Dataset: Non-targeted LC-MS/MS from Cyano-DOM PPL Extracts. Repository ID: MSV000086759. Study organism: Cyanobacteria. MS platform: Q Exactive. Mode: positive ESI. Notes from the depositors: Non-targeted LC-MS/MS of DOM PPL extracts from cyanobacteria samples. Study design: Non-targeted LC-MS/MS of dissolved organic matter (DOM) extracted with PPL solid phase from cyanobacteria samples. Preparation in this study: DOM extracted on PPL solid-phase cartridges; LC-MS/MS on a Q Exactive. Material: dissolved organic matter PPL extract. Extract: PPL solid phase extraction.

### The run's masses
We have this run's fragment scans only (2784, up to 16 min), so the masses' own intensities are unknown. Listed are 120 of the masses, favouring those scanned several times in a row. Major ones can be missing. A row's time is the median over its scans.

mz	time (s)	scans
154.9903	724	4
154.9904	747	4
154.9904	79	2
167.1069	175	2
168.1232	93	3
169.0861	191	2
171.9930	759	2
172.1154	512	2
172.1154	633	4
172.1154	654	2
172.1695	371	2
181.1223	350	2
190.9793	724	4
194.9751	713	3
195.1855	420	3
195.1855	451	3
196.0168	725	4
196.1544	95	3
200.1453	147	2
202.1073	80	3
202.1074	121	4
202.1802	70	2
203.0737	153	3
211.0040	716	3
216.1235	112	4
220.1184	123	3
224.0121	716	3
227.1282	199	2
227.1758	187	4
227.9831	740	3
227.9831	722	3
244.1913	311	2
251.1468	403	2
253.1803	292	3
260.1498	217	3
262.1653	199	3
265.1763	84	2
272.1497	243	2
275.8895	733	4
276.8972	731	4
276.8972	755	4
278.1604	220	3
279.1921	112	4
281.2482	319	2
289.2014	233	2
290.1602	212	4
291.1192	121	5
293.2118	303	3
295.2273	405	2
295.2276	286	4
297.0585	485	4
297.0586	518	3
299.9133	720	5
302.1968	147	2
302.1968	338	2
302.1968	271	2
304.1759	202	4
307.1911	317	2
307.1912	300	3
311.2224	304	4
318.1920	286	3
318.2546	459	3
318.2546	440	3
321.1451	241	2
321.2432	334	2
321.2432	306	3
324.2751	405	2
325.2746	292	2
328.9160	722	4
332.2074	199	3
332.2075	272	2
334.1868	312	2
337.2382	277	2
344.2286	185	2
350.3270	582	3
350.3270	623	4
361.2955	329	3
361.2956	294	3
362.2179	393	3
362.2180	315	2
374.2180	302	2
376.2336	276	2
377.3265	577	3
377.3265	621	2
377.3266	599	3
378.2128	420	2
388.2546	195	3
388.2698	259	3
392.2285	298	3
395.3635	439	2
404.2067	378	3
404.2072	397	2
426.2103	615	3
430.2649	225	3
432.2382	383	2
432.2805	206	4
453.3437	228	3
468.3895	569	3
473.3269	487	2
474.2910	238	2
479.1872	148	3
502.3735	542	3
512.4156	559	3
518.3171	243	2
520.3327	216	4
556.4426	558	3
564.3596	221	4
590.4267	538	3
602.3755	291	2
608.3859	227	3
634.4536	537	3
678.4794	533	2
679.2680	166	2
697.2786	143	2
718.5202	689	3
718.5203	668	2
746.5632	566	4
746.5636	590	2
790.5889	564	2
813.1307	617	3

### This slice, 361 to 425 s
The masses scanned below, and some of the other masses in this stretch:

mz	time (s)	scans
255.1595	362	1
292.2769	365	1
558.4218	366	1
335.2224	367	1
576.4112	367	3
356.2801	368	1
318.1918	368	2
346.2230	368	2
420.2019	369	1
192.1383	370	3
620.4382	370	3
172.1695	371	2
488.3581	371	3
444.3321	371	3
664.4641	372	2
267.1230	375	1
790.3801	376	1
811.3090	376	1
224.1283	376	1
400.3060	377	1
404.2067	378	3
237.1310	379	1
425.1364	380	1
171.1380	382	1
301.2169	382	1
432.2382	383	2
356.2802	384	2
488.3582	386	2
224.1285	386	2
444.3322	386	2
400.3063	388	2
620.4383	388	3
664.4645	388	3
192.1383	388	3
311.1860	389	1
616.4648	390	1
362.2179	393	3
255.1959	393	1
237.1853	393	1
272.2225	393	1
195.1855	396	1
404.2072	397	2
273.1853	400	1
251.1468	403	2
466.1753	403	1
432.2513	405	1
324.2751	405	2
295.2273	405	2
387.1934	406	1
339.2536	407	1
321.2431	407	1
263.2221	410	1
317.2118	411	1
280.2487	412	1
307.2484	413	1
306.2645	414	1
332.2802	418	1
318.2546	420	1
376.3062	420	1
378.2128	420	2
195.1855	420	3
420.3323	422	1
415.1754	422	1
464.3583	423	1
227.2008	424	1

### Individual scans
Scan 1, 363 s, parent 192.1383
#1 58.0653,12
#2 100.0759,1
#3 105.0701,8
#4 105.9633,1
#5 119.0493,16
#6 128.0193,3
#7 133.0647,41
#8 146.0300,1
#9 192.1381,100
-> Composition C12H18NO+; not identified further. Confidence 0.91.
Peak formulas, by exact mass:
  m/z 192.1381 precursor
  m/z 133.0647 C9H9O+
  m/z 119.0493 C8H7O+
  m/z 105.0701 C8H9+
  m/z 58.0653 C3H8N+

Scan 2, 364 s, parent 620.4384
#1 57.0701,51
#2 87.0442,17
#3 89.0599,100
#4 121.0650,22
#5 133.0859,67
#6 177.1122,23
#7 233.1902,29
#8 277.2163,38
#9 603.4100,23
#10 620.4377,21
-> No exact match. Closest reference: Nonoxynol-9, CCCCCCCCCc1ccc(OCCOCCOCCOCCOCCOCCOCCOCCOCCO)cc1 ([M+NH4]+ 634.4525), shifted by -14.0157 (-CH2). Formula C32H58O10, [M+NH4]+. Reads as one CH2 fewer (demethylated form or lower homolog). The formula is firmer than the structure.
Peak formulas, by exact mass:
  m/z 620.4377 precursor
  m/z 603.4100 C32H59O10+
  m/z 277.2163 C18H29O2+
  m/z 233.1902 C16H25O+
  m/z 177.1122 C8H17O4+
  m/z 133.0859 C6H13O3+
  m/z 121.0650 C8H9O+
  m/z 89.0599 C4H9O2+
  m/z 87.0442 C4H7O2+
  m/z 57.0701 C4H9+

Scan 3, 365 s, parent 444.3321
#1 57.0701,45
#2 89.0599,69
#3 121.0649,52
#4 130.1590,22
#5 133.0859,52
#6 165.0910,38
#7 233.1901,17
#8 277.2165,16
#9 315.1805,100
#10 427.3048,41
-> Composition C24H46NO6+; not identified further. Confidence 1.00.
Peak formulas, by exact mass:
  m/z 427.3048 C24H43O6+
  m/z 315.1805 C16H27O6+
  m/z 233.1901 C16H25O+
  m/z 165.0910 C10H13O2+
  m/z 121.0649 C8H9O+
  m/z 57.0701 C4H9+

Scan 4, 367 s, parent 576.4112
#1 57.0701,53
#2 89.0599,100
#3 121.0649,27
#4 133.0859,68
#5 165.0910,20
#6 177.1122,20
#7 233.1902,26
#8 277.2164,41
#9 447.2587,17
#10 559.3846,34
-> Composition C30H58NO9+; not identified further. Confidence 1.00.
Peak formulas, by exact mass:
  m/z 559.3846 C30H55O9+
  m/z 447.2587 C22H39O9+
  m/z 277.2164 C18H29O2+
  m/z 233.1902 C16H25O+
  m/z 177.1122 C8H17O4+
  m/z 165.0910 C10H13O2+
  m/z 133.0859 C6H13O3+
  m/z 121.0649 C8H9O+
  m/z 89.0599 C4H9O2+
  m/z 57.0701 C4H9+

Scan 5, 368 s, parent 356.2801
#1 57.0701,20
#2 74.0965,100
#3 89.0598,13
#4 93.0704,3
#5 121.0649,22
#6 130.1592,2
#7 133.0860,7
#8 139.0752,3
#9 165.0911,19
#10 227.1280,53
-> Composition C20H38NO4+; not identified further. Confidence 1.00.
Peak formulas, by exact mass:
  m/z 227.1280 C12H19O4+
  m/z 165.0911 C10H13O2+
  m/z 121.0649 C8H9O+
  m/z 57.0701 C4H9+

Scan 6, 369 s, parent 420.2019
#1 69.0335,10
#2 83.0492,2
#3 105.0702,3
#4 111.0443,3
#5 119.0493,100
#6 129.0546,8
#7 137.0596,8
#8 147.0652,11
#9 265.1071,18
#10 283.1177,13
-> C22H30NO7+; most likely C22H26O7 as [M+NH4]+. No structure assigned. Confidence 0.98. Class: Benzene and substituted derivatives.
Peak formulas, by exact mass:
  m/z 283.1177 C14H19O6+
  m/z 265.1071 C14H17O5+
  m/z 147.0652 C6H11O4+
  m/z 137.0596 C8H9O2+
  m/z 129.0546 C6H9O3+
  m/z 119.0493 C8H7O+
  m/z 69.0335 C4H5O+

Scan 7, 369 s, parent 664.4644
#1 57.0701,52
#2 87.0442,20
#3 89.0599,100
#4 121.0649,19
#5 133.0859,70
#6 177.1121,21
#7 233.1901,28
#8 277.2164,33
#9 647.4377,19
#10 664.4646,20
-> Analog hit: Nonoxynol-9 | CCCCCCCCCc1ccc(OCCOCCOCCOCCOCCOCCOCCOCCOCCO)cc1 | [M+NH4]+ | delta +30.0106 | +CH2O. That gives C34H62O11 ([M+NH4]+). The link is tentative.
Peak formulas, by exact mass:
  m/z 664.4646 precursor
  m/z 647.4377 C34H63O11+
  m/z 277.2164 C18H29O2+
  m/z 177.1121 C8H17O4+
  m/z 133.0859 C6H13O3+
  m/z 121.0649 C8H9O+
  m/z 89.0599 C4H9O2+
  m/z 87.0442 C4H7O2+
  m/z 57.0701 C4H9+

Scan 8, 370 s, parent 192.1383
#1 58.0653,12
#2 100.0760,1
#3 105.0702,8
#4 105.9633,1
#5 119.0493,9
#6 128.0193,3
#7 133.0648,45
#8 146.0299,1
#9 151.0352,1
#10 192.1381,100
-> Composition C12H18NO+; not identified further. Confidence 0.91.
Peak formulas, by exact mass:
  m/z 192.1381 precursor
  m/z 133.0648 C9H9O+
  m/z 119.0493 C8H7O+
  m/z 105.0702 C8H9+
  m/z 58.0653 C3H8N+

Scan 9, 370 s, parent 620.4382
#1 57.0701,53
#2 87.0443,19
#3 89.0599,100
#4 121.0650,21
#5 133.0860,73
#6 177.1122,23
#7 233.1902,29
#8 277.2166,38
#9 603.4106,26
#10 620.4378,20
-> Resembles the [M+NH4]+ spectrum of Nonoxynol-9 (CCCCCCCCCc1ccc(OCCOCCOCCOCCOCCOCCOCCOCCOCCO)cc1, m/z 634.4525); the precursor differs by -CH2. Ion C32H62NO10+, neutral C32H58O10. Likely change: one CH2 fewer (demethylated form or lower homolog). The formula is firmer than the structure.
Peak formulas, by exact mass:
  m/z 620.4378 precursor
  m/z 603.4106 C32H59O10+
  m/z 277.2166 C18H29O2+
  m/z 233.1902 C16H25O+
  m/z 177.1122 C8H17O4+
  m/z 133.0860 C6H13O3+
  m/z 121.0650 C8H9O+
  m/z 89.0599 C4H9O2+
  m/z 87.0443 C4H7O2+
  m/z 57.0701 C4H9+

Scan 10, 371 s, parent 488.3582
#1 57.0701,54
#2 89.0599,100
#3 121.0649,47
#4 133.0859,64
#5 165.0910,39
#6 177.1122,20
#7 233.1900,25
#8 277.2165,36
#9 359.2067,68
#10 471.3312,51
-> Composition C26H50NO7+; not identified further. Confidence 1.00. Class: Benzene and substituted derivatives.
Peak formulas, by exact mass:
  m/z 471.3312 C26H47O7+
  m/z 359.2067 C18H31O7+
  m/z 233.1900 C16H25O+
  m/z 165.0910 C10H13O2+
  m/z 121.0649 C8H9O+
  m/z 57.0701 C4H9+

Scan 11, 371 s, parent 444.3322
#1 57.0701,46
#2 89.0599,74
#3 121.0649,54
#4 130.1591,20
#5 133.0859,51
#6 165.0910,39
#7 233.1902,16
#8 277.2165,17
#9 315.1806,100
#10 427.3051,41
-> Composition C24H46NO6+; not identified further. Confidence 1.00. Class: Benzene and substituted derivatives.
Peak formulas, by exact mass:
  m/z 427.3051 C24H43O6+
  m/z 315.1806 C16H27O6+
  m/z 233.1902 C16H25O+
  m/z 165.0910 C10H13O2+
  m/z 121.0649 C8H9O+
  m/z 57.0701 C4H9+

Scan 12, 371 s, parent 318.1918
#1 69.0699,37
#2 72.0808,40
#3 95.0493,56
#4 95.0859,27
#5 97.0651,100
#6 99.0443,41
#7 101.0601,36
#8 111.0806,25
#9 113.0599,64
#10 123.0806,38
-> Composition C15H28NO6+; not identified further. Confidence 0.96.
Peak formulas, by exact mass:
  m/z 123.0806 C8H11O+
  m/z 113.0599 C6H9O2+
  m/z 111.0806 C7H11O+
  m/z 101.0601 C5H9O2+
  m/z 99.0443 C5H7O2+
  m/z 97.0651 C6H9O+
  m/z 95.0859 C7H11+
  m/z 95.0493 C6H7O+
  m/z 69.0699 C5H9+

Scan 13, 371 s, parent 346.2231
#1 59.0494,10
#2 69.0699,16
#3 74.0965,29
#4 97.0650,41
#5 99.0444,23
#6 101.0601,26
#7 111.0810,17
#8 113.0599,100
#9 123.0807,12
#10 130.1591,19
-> Composition C17H32NO6+; not identified further. Confidence 0.95.
Peak formulas, by exact mass:
  m/z 123.0807 C8H11O+
  m/z 113.0599 C6H9O2+
  m/z 111.0810 C7H11O+
  m/z 101.0601 C5H9O2+
  m/z 99.0444 C5H7O2+
  m/z 97.0650 C6H9O+
  m/z 69.0699 C5H9+
  m/z 59.0494 C3H7O+

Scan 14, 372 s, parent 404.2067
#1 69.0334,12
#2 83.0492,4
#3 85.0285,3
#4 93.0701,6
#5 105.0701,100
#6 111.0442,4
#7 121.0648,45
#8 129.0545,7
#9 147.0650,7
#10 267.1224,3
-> C22H30NO6+; most likely C22H26O6 as [M+NH4]+. No structure assigned. Confidence 0.98.
Ranked candidates for C22H26O6 [M+NH4]+:
  Cc1ccc(C2OC3COC(c4ccc(C)cc4)OC3C(C(O)CO)O2)cc1 47%
  Cc1ccc(C2OCC(C(O)C(O)C3COC(c4ccc(C)cc4)O3)O2)cc1 9%
  Cc1ccccc1C1OC2COC(c3ccccc3C)OC2C(C(O)CO)O1 4%
  Cc1ccc(C2OCC(C3OC(c4ccc(C)cc4)OC3C(O)CO)O2)cc1 3%
  something else 37%
Peak formulas, by exact mass:
  m/z 147.0650 C6H11O4+
  m/z 129.0545 C6H9O3+
  m/z 121.0648 C8H9O+
  m/z 111.0442 C6H7O2+
  m/z 105.0701 C8H9+
  m/z 93.0701 C7H9+
  m/z 69.0334 C4H5O+

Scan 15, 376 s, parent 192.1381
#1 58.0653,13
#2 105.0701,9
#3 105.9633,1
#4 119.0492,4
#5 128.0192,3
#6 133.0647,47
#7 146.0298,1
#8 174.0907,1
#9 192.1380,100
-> Composition C12H18NO+; not identified further. Confidence 0.91.
Peak formulas, by exact mass:
  m/z 192.1380 precursor
  m/z 133.0647 C9H9O+
  m/z 119.0492 C8H7O+
  m/z 105.0701 C8H9+
  m/z 58.0653 C3H8N+

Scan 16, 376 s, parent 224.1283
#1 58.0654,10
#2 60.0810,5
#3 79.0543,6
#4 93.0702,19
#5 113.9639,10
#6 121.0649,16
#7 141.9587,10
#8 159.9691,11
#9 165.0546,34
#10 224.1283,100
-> Composition C12H18NO3+; not identified further. Confidence 1.00.
Peak formulas, by exact mass:
  m/z 224.1283 precursor
  m/z 165.0546 C9H9O3+
  m/z 121.0649 C8H9O+
  m/z 93.0702 C7H9+
  m/z 79.0543 C6H7+
  m/z 60.0810 C3H10N+
  m/z 58.0654 C3H8N+

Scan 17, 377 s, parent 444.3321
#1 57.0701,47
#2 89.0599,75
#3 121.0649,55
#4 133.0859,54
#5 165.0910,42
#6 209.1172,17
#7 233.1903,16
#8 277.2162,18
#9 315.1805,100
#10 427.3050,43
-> Composition C24H46NO6+; not identified further. Confidence 1.00. Class: Benzene and substituted derivatives.
Peak formulas, by exact mass:
  m/z 427.3050 C24H43O6+
  m/z 315.1805 C16H27O6+
  m/z 233.1903 C16H25O+
  m/z 209.1172 C12H17O3+
  m/z 165.0910 C10H13O2+
  m/z 121.0649 C8H9O+
  m/z 57.0701 C4H9+

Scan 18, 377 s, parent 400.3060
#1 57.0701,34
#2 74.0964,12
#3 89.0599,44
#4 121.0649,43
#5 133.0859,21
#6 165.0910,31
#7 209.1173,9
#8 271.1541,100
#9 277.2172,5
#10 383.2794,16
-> Composition C22H42NO5+; not identified further. Confidence 1.00.
Peak formulas, by exact mass:
  m/z 383.2794 C22H39O5+
  m/z 271.1541 C14H23O5+
  m/z 209.1173 C12H17O3+
  m/z 165.0910 C10H13O2+
  m/z 121.0649 C8H9O+
  m/z 57.0701 C4H9+

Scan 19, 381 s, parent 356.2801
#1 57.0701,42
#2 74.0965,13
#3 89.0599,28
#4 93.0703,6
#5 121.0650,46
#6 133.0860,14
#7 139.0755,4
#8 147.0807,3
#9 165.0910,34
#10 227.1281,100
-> Composition C20H38NO4+; not identified further. Confidence 1.00. Class: Benzene and substituted derivatives.
Peak formulas, by exact mass:
  m/z 227.1281 C12H19O4+
  m/z 165.0910 C10H13O2+
  m/z 121.0650 C8H9O+
  m/z 93.0703 C7H9+
  m/z 57.0701 C4H9+

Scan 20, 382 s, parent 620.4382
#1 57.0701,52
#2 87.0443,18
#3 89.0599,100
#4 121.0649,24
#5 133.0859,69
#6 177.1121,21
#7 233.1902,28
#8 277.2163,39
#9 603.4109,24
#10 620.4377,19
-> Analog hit: Nonoxynol-9 | CCCCCCCCCc1ccc(OCCOCCOCCOCCOCCOCCOCCOCCOCCO)cc1 | [M+NH4]+ | delta -14.0157 | -CH2. Likely C32H58O10, observed as [M+NH4]+. Suggests one CH2 fewer (demethylated form or lower homolog).
Peak formulas, by exact mass:
  m/z 620.4377 precursor
  m/z 603.4109 C32H59O10+
  m/z 277.2163 C18H29O2+
  m/z 233.1902 C16H25O+
  m/z 177.1121 C8H17O4+
  m/z 133.0859 C6H13O3+
  m/z 121.0649 C8H9O+
  m/z 89.0599 C4H9O2+
  m/z 87.0443 C4H7O2+
  m/z 57.0701 C4H9+

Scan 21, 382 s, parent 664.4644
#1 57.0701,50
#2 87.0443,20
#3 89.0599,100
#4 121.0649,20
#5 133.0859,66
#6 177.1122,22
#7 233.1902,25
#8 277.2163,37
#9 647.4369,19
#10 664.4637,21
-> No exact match. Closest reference: Nonoxynol-9, CCCCCCCCCc1ccc(OCCOCCOCCOCCOCCOCCOCCOCCOCCO)cc1 ([M+NH4]+ 634.4525), shifted by +30.0106 (+CH2O). So [M+NH4]+ of C34H62O11. The scaffold is a hypothesis.
Peak formulas, by exact mass:
  m/z 664.4637 precursor
  m/z 647.4369 C34H63O11+
  m/z 277.2163 C18H29O2+
  m/z 177.1122 C8H17O4+
  m/z 133.0859 C6H13O3+
  m/z 121.0649 C8H9O+
  m/z 89.0599 C4H9O2+
  m/z 87.0443 C4H7O2+
  m/z 57.0701 C4H9+

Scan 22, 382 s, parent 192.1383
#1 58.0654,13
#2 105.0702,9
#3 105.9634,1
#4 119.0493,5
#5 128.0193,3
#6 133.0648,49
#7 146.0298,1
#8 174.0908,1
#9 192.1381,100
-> Composition C12H18NO+; not identified further. Confidence 0.91.
Peak formulas, by exact mass:
  m/z 192.1381 precursor
  m/z 133.0648 C9H9O+
  m/z 119.0493 C8H7O+
  m/z 105.0702 C8H9+
  m/z 58.0654 C3H8N+

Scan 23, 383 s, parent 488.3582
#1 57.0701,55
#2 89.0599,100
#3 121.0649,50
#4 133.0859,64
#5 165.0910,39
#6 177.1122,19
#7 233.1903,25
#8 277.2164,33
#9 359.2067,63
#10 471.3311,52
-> Composition C26H50NO7+; not identified further. Confidence 1.00. Class: Benzene and substituted derivatives.
Peak formulas, by exact mass:
  m/z 471.3311 C26H47O7+
  m/z 359.2067 C18H31O7+
  m/z 233.1903 C16H25O+
  m/z 165.0910 C10H13O2+
  m/z 121.0649 C8H9O+
  m/z 57.0701 C4H9+

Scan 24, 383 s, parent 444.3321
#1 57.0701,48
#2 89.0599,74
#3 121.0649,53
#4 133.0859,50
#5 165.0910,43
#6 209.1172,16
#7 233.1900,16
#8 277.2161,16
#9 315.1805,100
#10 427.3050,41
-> Composition C24H46NO6+; not identified further. Confidence 1.00. Class: Benzene and substituted derivatives.
Peak formulas, by exact mass:
  m/z 427.3050 C24H43O6+
  m/z 315.1805 C16H27O6+
  m/z 233.1900 C16H25O+
  m/z 209.1172 C12H17O3+
  m/z 165.0910 C10H13O2+
  m/z 121.0649 C8H9O+
  m/z 57.0701 C4H9+

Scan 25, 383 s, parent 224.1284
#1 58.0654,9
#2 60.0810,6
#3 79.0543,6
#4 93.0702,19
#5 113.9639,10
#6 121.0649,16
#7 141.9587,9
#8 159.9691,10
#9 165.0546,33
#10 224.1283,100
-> Composition C12H18NO3+; not identified further. Confidence 1.00.
Peak formulas, by exact mass:
  m/z 224.1283 precursor
  m/z 165.0546 C9H9O3+
  m/z 121.0649 C8H9O+
  m/z 93.0702 C7H9+
  m/z 79.0543 C6H7+
  m/z 60.0810 C3H10N+
  m/z 58.0654 C3H8N+

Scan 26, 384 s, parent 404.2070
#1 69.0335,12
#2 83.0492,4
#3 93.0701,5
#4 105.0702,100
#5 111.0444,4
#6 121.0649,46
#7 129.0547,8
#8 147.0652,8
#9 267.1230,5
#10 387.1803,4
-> C22H30NO6+; most likely C22H26O6 as [M+NH4]+. No structure assigned. Confidence 0.98.
Ranked candidates for C22H26O6 [M+NH4]+:
  Cc1ccc(C2OC3COC(c4ccc(C)cc4)OC3C(C(O)CO)O2)cc1 47%
  Cc1ccc(C2OCC(C(O)C(O)C3COC(c4ccc(C)cc4)O3)O2)cc1 9%
  Cc1ccccc1C1OC2COC(c3ccccc3C)OC2C(C(O)CO)O1 4%
  Cc1ccc(C2OCC(C3OC(c4ccc(C)cc4)OC3C(O)CO)O2)cc1 3%
  something else 37%
Peak formulas, by exact mass:
  m/z 387.1803 C22H27O6+
  m/z 267.1230 C14H19O5+
  m/z 147.0652 C6H11O4+
  m/z 129.0547 C6H9O3+
  m/z 121.0649 C8H9O+
  m/z 111.0444 C6H7O2+
  m/z 105.0702 C8H9+
  m/z 93.0701 C7H9+
  m/z 69.0335 C4H5O+

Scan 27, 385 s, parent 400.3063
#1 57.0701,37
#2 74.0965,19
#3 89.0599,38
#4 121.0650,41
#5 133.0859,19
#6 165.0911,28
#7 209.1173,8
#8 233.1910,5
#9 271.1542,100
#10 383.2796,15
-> Composition C22H42NO5+; not identified further. Confidence 1.00. Class: Benzene and substituted derivatives.
Peak formulas, by exact mass:
  m/z 383.2796 C22H39O5+
  m/z 271.1542 C14H23O5+
  m/z 209.1173 C12H17O3+
  m/z 165.0911 C10H13O2+
  m/z 121.0650 C8H9O+
  m/z 57.0701 C4H9+

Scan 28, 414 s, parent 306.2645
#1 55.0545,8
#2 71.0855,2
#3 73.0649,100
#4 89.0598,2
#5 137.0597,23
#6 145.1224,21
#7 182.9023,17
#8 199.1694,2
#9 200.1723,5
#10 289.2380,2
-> Best ion formula, uncertain: C16H36NO4+. Confidence 0.66.
Ranked candidates for C16H32O4 [M+NH4]+:
  1,6,11,16-tetraoxacycloicosane, C1CCOCCCCOCCCCOCCCCOC1 18%
  something else 82%
Peak formulas, by exact mass:
  m/z 145.1224 C8H17O2+
  m/z 73.0649 C4H9O+
  m/z 55.0545 C4H7+

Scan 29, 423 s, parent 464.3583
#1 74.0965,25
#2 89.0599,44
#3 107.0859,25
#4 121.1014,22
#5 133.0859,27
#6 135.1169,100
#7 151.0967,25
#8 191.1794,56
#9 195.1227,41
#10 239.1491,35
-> Composition C24H50NO7+; not identified further. Confidence 0.90.
Peak formulas, by exact mass:
  m/z 239.1491 C10H23O6+
  m/z 195.1227 C8H19O5+
  m/z 191.1794 C14H23+
  m/z 151.0967 C6H15O4+
  m/z 135.1169 C10H15+
  m/z 121.1014 C9H13+
  m/z 107.0859 C8H11+

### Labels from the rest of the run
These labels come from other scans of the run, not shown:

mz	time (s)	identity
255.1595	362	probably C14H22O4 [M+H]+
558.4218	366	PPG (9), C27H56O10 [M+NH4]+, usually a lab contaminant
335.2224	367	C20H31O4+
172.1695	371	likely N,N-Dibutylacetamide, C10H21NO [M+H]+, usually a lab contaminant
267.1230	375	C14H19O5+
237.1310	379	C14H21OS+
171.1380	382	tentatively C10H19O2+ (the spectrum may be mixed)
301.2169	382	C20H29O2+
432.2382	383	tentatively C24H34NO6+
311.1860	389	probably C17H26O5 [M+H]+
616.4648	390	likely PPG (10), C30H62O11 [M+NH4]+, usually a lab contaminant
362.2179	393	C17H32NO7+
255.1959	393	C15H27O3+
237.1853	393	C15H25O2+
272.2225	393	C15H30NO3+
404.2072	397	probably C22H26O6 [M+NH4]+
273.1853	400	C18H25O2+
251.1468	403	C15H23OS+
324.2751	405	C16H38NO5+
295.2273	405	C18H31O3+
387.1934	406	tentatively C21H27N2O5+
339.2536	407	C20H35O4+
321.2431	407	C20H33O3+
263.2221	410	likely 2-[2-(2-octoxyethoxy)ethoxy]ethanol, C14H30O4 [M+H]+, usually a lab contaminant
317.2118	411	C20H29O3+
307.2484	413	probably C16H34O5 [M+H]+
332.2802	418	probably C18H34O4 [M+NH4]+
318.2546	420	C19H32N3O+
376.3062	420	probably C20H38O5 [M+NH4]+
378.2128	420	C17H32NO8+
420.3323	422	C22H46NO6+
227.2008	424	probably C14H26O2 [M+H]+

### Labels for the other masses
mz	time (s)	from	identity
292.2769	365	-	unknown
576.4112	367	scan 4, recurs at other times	C30H58NO9+ (perhaps background, or a peak's tail)
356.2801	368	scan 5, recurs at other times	C20H38NO4+ (perhaps background, or a peak's tail)
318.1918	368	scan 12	C15H28NO6+
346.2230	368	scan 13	C17H32NO6+
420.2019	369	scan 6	probably C22H26O7 [M+NH4]+
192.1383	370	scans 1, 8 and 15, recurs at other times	C12H18NO+ (perhaps background, or a peak's tail)
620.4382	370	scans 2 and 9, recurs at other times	probably C32H58O10 [M+NH4]+ (perhaps background, or a peak's tail)
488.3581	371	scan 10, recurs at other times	C26H50NO7+ (perhaps background, or a peak's tail)
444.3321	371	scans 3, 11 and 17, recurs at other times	C24H46NO6+ (perhaps background, or a peak's tail)
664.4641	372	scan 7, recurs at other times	probably C34H62O11 [M+NH4]+ (perhaps background, or a peak's tail)
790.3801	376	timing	probably [2M+NH4]+ of the molecule that gives 404.2067 (C22H26O6)
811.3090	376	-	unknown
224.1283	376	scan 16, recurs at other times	C12H18NO3+ (perhaps background, or a peak's tail)
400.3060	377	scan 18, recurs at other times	C22H42NO5+ (perhaps background, or a peak's tail)
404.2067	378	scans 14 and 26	probably C22H26O6 [M+NH4]+
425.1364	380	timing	probably [M+K]+ of the molecule that gives 404.2067 (C22H26O6)
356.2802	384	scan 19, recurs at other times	C20H38NO4+ (perhaps background, or a peak's tail)
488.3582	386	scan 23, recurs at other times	C26H50NO7+ (perhaps background, or a peak's tail)
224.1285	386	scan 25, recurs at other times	C12H18NO3+ (perhaps background, or a peak's tail)
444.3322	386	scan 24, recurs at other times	C24H46NO6+ (perhaps background, or a peak's tail)
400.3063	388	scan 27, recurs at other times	C22H42NO5+ (perhaps background, or a peak's tail)
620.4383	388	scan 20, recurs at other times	probably C32H58O10 [M+NH4]+ (perhaps background, or a peak's tail)
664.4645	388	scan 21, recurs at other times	probably C34H62O11 [M+NH4]+ (perhaps background, or a peak's tail)
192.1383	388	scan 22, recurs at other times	C12H18NO+ (perhaps background, or a peak's tail)
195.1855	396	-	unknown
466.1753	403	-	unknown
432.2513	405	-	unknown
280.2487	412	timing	probably [M+NH4]+ of the molecule that gives 263.2221 (likely 2-[2-(2-octoxyethoxy)ethoxy]ethanol), usually a lab contaminant
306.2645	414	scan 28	tentatively C16H36NO4+
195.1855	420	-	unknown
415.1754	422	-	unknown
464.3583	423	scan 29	C24H50NO7+

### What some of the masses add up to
- At 378 s, 3 masses probably come from one molecule, C22H26O6: 404.2067 [M+NH4]+, 425.1364 [M+K]+ and 790.3801 [2M+NH4]+.
- At 410 s, 2 masses probably come from one molecule, likely 2-[2-(2-octoxyethoxy)ethoxy]ethanol (C14H30O4), usually a lab contaminant: 263.2221 [M+H]+ and 280.2487 [M+NH4]+.